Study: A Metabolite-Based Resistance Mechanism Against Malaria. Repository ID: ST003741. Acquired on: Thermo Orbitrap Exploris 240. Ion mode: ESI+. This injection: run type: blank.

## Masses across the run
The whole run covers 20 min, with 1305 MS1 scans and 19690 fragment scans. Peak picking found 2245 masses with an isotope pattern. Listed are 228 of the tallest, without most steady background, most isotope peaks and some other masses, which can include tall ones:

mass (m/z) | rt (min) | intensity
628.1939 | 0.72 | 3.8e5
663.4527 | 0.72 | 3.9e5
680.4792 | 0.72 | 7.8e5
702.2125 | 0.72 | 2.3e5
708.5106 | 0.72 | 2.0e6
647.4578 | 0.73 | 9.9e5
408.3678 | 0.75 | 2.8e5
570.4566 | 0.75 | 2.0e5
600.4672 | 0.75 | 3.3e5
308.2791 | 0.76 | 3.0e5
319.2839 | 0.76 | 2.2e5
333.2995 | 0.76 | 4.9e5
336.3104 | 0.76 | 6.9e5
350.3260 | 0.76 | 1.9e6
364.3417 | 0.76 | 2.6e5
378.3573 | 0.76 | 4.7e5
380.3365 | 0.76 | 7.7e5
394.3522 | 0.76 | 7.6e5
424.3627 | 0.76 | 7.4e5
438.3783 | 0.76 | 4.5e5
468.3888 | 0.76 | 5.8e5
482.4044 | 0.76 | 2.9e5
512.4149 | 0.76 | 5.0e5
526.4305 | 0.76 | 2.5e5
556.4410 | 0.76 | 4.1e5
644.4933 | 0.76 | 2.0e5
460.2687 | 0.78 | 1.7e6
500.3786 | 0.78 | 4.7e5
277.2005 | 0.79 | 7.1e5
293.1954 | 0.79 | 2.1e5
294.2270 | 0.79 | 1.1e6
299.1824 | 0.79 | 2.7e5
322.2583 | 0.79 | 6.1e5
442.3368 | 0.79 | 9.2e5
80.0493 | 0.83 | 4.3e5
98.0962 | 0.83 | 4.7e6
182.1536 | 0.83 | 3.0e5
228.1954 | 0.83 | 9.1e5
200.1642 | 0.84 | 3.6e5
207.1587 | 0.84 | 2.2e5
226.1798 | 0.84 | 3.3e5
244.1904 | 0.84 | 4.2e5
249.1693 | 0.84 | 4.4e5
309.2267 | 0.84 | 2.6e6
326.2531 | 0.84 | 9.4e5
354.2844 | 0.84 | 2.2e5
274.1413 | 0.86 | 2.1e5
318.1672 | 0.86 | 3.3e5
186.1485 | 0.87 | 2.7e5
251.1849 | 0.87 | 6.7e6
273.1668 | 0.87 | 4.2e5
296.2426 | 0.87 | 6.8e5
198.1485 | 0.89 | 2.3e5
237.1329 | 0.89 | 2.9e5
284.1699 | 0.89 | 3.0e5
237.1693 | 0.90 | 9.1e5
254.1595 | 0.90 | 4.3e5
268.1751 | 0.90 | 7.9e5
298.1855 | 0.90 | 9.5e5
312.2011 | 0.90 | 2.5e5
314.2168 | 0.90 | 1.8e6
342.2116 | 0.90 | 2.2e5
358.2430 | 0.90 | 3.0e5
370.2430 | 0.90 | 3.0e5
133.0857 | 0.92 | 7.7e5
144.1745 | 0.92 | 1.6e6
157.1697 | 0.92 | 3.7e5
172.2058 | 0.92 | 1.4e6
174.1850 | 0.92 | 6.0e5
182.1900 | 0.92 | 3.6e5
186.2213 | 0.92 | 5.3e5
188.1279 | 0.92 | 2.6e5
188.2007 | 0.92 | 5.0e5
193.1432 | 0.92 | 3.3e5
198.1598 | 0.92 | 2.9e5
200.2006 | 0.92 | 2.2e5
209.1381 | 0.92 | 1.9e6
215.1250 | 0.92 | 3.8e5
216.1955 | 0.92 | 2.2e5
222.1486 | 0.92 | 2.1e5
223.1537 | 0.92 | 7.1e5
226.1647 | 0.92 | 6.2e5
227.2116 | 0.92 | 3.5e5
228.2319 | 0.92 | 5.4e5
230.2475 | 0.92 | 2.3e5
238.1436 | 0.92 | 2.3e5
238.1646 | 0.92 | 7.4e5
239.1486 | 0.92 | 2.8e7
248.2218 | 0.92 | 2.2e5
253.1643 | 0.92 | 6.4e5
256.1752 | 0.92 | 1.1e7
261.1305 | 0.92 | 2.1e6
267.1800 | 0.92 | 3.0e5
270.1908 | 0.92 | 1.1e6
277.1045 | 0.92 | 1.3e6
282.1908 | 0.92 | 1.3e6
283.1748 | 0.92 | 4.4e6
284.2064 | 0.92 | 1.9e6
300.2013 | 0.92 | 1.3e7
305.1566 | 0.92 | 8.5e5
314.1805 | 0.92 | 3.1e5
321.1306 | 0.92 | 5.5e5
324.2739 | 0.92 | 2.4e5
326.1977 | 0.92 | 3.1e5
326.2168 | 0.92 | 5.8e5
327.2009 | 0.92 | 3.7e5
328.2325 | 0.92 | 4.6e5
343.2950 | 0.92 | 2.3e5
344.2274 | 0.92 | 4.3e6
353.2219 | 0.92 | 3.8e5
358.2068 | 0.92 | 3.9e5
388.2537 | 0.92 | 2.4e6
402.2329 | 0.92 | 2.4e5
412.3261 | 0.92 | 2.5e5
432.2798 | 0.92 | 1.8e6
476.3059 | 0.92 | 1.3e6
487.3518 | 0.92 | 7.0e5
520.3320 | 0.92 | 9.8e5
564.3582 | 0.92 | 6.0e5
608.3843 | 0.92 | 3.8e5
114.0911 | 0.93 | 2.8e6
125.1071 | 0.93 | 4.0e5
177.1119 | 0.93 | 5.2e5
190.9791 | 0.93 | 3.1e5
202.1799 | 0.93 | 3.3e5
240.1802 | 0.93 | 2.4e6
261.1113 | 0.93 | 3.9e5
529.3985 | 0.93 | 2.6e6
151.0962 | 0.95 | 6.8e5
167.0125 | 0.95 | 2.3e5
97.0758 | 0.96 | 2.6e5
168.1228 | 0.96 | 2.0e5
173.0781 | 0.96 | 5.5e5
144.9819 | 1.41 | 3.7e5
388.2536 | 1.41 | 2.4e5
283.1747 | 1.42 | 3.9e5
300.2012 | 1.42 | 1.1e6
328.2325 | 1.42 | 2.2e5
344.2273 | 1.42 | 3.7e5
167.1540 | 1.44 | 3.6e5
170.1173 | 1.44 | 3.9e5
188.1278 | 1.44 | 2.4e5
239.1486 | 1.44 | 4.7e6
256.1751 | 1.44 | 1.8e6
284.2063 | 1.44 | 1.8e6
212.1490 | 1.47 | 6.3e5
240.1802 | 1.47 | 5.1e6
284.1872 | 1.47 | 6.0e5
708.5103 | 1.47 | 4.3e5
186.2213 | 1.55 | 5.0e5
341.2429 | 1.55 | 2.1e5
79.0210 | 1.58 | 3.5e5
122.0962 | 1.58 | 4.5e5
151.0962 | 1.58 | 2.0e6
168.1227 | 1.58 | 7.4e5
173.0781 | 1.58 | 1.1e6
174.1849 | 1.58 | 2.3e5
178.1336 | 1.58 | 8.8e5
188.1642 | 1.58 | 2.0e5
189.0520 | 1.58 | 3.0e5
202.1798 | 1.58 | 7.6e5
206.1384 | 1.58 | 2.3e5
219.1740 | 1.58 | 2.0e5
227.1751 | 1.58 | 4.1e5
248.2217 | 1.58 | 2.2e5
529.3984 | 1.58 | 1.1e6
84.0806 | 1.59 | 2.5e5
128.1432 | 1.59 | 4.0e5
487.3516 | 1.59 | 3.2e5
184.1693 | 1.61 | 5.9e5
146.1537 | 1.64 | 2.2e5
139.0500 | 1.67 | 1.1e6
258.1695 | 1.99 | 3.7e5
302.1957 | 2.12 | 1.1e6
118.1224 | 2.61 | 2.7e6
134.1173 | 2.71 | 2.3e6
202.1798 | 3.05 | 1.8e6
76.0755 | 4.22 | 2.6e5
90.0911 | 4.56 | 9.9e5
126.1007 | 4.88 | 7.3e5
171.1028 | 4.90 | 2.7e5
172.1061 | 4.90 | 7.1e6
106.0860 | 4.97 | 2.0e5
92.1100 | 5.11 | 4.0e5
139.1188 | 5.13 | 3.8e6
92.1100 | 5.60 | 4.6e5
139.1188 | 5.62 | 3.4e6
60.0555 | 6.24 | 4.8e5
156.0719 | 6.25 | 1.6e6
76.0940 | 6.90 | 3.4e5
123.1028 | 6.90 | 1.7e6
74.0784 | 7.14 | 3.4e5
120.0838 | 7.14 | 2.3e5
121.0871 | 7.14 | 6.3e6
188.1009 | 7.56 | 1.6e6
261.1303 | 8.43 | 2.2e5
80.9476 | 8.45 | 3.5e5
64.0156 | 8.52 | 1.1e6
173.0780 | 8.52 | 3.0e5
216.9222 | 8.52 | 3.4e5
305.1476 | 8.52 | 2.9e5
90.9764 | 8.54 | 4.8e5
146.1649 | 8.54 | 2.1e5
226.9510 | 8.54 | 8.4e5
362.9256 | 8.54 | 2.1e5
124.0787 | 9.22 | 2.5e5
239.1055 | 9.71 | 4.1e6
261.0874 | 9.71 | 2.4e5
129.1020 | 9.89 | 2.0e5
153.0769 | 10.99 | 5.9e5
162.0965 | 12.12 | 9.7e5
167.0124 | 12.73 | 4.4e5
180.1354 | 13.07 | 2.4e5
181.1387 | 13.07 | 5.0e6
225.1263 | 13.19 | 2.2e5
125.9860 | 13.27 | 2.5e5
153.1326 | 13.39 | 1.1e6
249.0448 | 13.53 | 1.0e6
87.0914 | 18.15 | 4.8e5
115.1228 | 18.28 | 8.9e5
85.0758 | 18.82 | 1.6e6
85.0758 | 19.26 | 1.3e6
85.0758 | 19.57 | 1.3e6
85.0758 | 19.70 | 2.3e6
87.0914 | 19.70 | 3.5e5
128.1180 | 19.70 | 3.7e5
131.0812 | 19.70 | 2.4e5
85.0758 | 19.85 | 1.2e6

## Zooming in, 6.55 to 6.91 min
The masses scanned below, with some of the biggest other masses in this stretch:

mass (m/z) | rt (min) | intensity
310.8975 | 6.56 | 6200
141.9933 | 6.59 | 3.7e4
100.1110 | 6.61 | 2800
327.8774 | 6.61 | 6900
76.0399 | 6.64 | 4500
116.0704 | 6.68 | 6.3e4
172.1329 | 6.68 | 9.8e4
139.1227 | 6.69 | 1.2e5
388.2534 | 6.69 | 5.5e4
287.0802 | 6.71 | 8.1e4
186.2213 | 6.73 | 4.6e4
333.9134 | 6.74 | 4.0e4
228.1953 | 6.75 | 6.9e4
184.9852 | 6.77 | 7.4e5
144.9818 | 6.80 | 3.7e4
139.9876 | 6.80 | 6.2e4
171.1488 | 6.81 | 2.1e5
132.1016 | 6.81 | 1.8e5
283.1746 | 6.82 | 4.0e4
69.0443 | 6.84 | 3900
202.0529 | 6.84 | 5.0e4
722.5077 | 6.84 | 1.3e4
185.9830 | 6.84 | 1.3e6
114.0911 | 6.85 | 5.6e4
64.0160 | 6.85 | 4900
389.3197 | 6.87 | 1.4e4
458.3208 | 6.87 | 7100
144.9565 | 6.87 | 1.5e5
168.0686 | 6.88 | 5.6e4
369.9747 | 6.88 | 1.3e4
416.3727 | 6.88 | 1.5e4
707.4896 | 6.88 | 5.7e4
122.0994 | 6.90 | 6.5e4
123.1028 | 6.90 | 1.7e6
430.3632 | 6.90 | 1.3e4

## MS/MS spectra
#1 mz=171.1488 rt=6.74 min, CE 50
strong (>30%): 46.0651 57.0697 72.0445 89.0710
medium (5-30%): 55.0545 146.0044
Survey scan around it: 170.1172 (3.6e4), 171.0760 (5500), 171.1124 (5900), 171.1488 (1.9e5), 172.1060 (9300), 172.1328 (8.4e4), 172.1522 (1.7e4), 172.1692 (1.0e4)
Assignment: Assigned ions: 89.0710 C3H9N2O+, 72.0445 C3H6NO+, 57.0697 C4H9+, 55.0545 C4H7+, 46.0651 C2H8N+. Likely 3-Cyclohexyl-1,1-dimethylurea, CN(C)C(=O)NC1CCCCC1 (C9H18N2O, [M+H]+). Likely class: Organic carbonic acids and derivatives.
Structure candidates for C9H18N2O [M+H]+, most likely first: 3-Cyclohexyl-1,1-dimethylurea, CN(C)C(=O)NC1CCCCC1 90%; something else 10%

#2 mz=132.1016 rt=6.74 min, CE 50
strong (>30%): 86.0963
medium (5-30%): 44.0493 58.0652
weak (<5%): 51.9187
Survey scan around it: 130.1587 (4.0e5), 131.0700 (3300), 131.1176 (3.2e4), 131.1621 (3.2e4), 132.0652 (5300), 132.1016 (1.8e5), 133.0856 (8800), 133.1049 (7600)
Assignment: Mass differences fit CH2O2 to 86.0963. Likely formula C6H13NO2 ([M+H]+, ion C6H14NO2+). Likely class: Carboxylic acids and derivatives.

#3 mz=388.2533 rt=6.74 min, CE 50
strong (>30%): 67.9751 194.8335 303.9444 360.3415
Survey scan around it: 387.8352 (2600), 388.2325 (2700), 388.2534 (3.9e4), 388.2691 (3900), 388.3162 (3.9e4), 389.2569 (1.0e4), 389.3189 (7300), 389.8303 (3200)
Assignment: Best ion formula, uncertain: C16H38NO9+. A better scan would help confirm this. Some main peaks are unassigned, so the spectrum may be mixed. The spectrum may be mixed.

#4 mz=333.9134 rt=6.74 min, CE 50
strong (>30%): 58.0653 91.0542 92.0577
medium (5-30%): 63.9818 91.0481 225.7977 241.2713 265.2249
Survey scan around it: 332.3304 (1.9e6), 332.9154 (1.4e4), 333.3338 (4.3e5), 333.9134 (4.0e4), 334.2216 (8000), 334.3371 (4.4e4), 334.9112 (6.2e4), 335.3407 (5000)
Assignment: Unassigned. The spectrum may be mixed.

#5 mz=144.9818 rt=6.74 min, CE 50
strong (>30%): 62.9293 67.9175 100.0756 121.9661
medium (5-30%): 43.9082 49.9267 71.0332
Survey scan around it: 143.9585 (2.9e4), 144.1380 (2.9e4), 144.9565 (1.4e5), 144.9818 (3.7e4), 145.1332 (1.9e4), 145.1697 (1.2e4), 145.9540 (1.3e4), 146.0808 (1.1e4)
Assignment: Likely inorganic or metal-containing ion. The spectrum may be mixed.

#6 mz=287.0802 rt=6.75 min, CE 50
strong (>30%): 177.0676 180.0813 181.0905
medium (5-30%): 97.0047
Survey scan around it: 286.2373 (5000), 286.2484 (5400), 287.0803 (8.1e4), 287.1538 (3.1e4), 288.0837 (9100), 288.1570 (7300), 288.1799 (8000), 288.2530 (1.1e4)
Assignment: Likely formula C9H20O6P2 ([M+H]+, ion C9H21O6P2+). A better scan would help confirm this.
Structure candidates for C9H20O6P2 [M+H]+, most likely first: CCC1(COP(C)(=O)OC)COP(C)(=O)OC1 38%; something else 62%

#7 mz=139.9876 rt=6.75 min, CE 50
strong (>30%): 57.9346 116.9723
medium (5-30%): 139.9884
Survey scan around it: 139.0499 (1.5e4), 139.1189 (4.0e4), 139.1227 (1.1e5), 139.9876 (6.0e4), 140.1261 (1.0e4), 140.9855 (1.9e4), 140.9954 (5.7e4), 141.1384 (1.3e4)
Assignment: Likely inorganic or metal-containing ion. A better scan would help confirm this.

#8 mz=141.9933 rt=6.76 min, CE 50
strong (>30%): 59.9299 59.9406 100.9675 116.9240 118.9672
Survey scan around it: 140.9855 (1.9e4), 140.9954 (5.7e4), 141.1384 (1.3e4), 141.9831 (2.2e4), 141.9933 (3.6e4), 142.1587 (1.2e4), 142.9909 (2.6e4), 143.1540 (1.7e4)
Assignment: Likely inorganic or metal-containing ion. The spectrum may be mixed.

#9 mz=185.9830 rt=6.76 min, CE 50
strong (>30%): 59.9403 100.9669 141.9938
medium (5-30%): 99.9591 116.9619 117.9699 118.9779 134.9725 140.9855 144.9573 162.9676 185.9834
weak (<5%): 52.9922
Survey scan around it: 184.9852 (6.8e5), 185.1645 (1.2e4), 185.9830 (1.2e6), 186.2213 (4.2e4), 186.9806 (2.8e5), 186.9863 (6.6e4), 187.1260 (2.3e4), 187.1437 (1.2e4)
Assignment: Likely inorganic or metal-containing ion.

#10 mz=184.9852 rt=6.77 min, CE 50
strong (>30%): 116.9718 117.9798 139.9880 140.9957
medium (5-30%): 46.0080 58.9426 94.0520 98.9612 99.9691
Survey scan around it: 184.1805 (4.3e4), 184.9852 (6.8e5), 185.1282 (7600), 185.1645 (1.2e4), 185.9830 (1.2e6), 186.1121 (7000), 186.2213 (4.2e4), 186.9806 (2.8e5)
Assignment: Likely inorganic or metal-containing ion.

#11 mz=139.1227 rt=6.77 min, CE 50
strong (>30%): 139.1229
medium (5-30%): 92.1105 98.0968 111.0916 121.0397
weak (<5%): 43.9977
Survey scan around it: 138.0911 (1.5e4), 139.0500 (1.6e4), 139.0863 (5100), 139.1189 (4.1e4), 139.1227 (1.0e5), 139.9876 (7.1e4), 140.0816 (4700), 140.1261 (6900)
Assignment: Mass differences fit C2H4 to 111.0916. Ion formula C8H15N2+; adduct and structure open.

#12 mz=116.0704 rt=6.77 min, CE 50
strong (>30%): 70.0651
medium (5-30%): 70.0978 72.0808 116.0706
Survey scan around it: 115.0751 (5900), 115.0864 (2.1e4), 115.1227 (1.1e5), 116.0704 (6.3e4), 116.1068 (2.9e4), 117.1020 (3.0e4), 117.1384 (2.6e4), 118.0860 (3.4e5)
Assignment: Mass differences fit CO2 to 72.0808, CH2O2 to 70.0651. Likely formula C5H9NO2 ([M+H]+, ion C5H10NO2+).
Structure candidates for C5H9NO2 [M+H]+, most likely first: Proline, O=C(O)C1CCCN1 26%; 3-amino-4,4-dimethyloxetan-2-one, CC1(C)OC(=O)C1N 4%; Allylglycine, C=CCC(N)C(=O)O 3%; something else 67%

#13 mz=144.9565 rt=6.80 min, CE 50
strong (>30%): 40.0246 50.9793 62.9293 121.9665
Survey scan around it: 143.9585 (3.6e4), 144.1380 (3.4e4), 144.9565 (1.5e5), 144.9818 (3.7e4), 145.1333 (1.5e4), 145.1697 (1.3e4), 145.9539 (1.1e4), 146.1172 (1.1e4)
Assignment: Likely inorganic or metal-containing ion.

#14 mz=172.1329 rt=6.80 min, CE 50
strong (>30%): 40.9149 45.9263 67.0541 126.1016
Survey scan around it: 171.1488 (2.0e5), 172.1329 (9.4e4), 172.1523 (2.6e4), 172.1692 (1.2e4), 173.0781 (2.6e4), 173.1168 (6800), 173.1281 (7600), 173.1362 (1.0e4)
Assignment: Ion formula C9H18NO2+; adduct and structure open. Some main peaks are unassigned, so the spectrum may be mixed.

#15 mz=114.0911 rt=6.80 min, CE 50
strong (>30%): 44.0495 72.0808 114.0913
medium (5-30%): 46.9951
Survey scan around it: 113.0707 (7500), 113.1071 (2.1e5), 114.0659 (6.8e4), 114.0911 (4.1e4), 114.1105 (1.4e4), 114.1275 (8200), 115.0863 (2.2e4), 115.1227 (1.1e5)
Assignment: Mass differences fit C2H2O to 72.0808. Fragments: 72.0808 C4H10N+, 44.0495 C2H6N+. Likely formula C6H11NO ([M+H]+, ion C6H12NO+). The spectrum may be mixed.
Structure candidates for C6H11NO [M+H]+, most likely first: 1-(2,3-dimethylaziridin-1-yl)ethanone, CC(=O)N1C(C)C1C 18%; 1-(2,2-dimethylaziridin-1-yl)ethanone, CC(=O)N1CC1(C)C 8%; N-acetylpyrrolidine, CC(=O)N1CCCC1 6%; something else 68%

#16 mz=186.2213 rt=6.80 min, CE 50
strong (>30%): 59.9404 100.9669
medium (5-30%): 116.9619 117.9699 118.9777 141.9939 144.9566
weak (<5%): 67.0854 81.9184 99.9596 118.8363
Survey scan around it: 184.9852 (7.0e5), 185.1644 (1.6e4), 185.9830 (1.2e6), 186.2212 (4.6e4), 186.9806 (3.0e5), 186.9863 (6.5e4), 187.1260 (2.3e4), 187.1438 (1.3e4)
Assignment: Best ion formula, uncertain: C12H28N+. A better scan would help confirm this. Some main peaks are unassigned, so the spectrum may be mixed. The spectrum may be mixed.

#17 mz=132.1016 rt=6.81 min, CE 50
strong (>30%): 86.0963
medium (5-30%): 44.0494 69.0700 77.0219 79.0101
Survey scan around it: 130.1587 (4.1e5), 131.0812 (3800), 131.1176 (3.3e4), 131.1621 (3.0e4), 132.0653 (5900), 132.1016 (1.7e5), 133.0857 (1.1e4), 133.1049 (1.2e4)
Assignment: Mass differences fit CH2O2 to 86.0963. Likely formula C6H13NO2 ([M+H]+, ion C6H14NO2+).
Structure candidates for C6H13NO2 [M+H]+, most likely first: Leucine, CC(C)CC(N)C(=O)O 26%; something else 74%

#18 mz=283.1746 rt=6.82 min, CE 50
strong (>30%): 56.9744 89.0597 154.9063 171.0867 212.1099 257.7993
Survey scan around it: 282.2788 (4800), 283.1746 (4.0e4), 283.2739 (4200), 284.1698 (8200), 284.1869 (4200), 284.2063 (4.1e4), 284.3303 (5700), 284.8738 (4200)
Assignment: [M+H]+ of C12H26O7; best candidate, uncertain: Hexaethylene glycol, OCCOCCOCCOCCOCCOCCO. Some main peaks are unassigned, so the spectrum may be mixed.

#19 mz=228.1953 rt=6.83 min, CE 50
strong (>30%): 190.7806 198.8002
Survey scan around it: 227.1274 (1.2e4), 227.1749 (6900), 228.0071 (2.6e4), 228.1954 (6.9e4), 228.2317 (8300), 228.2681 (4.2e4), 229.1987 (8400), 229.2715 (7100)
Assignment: Best ion formula, uncertain: C13H26NO2+. A better scan would help confirm this. The spectrum may be mixed.

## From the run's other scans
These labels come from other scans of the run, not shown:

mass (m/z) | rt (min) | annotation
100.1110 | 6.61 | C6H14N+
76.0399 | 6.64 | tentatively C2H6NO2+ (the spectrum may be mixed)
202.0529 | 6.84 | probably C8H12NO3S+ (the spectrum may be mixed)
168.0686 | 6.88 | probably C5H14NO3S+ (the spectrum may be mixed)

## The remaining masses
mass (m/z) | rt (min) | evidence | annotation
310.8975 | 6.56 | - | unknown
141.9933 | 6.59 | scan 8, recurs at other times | probably an inorganic or metal-containing ion (perhaps background, or a peak's tail)
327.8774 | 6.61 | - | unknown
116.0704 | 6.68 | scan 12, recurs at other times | probably C5H9NO2 [M+H]+ (perhaps background, or a peak's tail)
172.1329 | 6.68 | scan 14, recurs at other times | probably C9H18NO2+ (the spectrum may be mixed) (perhaps background, or a peak's tail)
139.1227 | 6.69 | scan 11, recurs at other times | probably C8H15N2+ (perhaps background, or a peak's tail)
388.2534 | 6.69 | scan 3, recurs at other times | tentatively C16H38NO9+ (the spectrum may be mixed) (perhaps background, or a peak's tail)
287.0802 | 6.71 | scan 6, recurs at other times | probably C9H20O6P2 [M+H]+ (perhaps background, or a peak's tail)
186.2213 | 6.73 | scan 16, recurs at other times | tentatively C12H28N+ (the spectrum may be mixed) (perhaps background, or a peak's tail)
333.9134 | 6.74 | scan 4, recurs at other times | unknown (perhaps background, or a peak's tail)
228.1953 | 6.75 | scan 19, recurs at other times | tentatively C13H26NO2+ (the spectrum may be mixed) (perhaps background, or a peak's tail)
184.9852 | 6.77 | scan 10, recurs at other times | probably an inorganic or metal-containing ion (perhaps background, or a peak's tail)
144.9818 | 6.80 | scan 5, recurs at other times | probably an inorganic or metal-containing ion (perhaps background, or a peak's tail)
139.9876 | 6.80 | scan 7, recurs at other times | probably an inorganic or metal-containing ion (perhaps background, or a peak's tail)
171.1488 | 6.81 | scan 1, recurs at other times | likely 3-Cyclohexyl-1,1-dimethylurea, C9H18N2O [M+H]+ (perhaps background, or a peak's tail)
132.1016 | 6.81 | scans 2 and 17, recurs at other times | probably C6H13NO2 [M+H]+ (perhaps background, or a peak's tail)
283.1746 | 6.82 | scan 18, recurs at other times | tentatively Hexaethylene glycol, C12H26O7 [M+H]+ (the spectrum may be mixed), usually a lab contaminant (perhaps background, or a peak's tail)
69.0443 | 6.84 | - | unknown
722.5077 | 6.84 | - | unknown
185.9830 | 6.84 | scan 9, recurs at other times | probably an inorganic or metal-containing ion (perhaps background, or a peak's tail)
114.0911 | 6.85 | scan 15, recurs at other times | probably C6H11NO [M+H]+ (the spectrum may be mixed) (perhaps background, or a peak's tail)
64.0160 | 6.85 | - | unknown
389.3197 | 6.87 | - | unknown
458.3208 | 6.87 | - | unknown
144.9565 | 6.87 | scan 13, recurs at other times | probably an inorganic or metal-containing ion (perhaps background, or a peak's tail)
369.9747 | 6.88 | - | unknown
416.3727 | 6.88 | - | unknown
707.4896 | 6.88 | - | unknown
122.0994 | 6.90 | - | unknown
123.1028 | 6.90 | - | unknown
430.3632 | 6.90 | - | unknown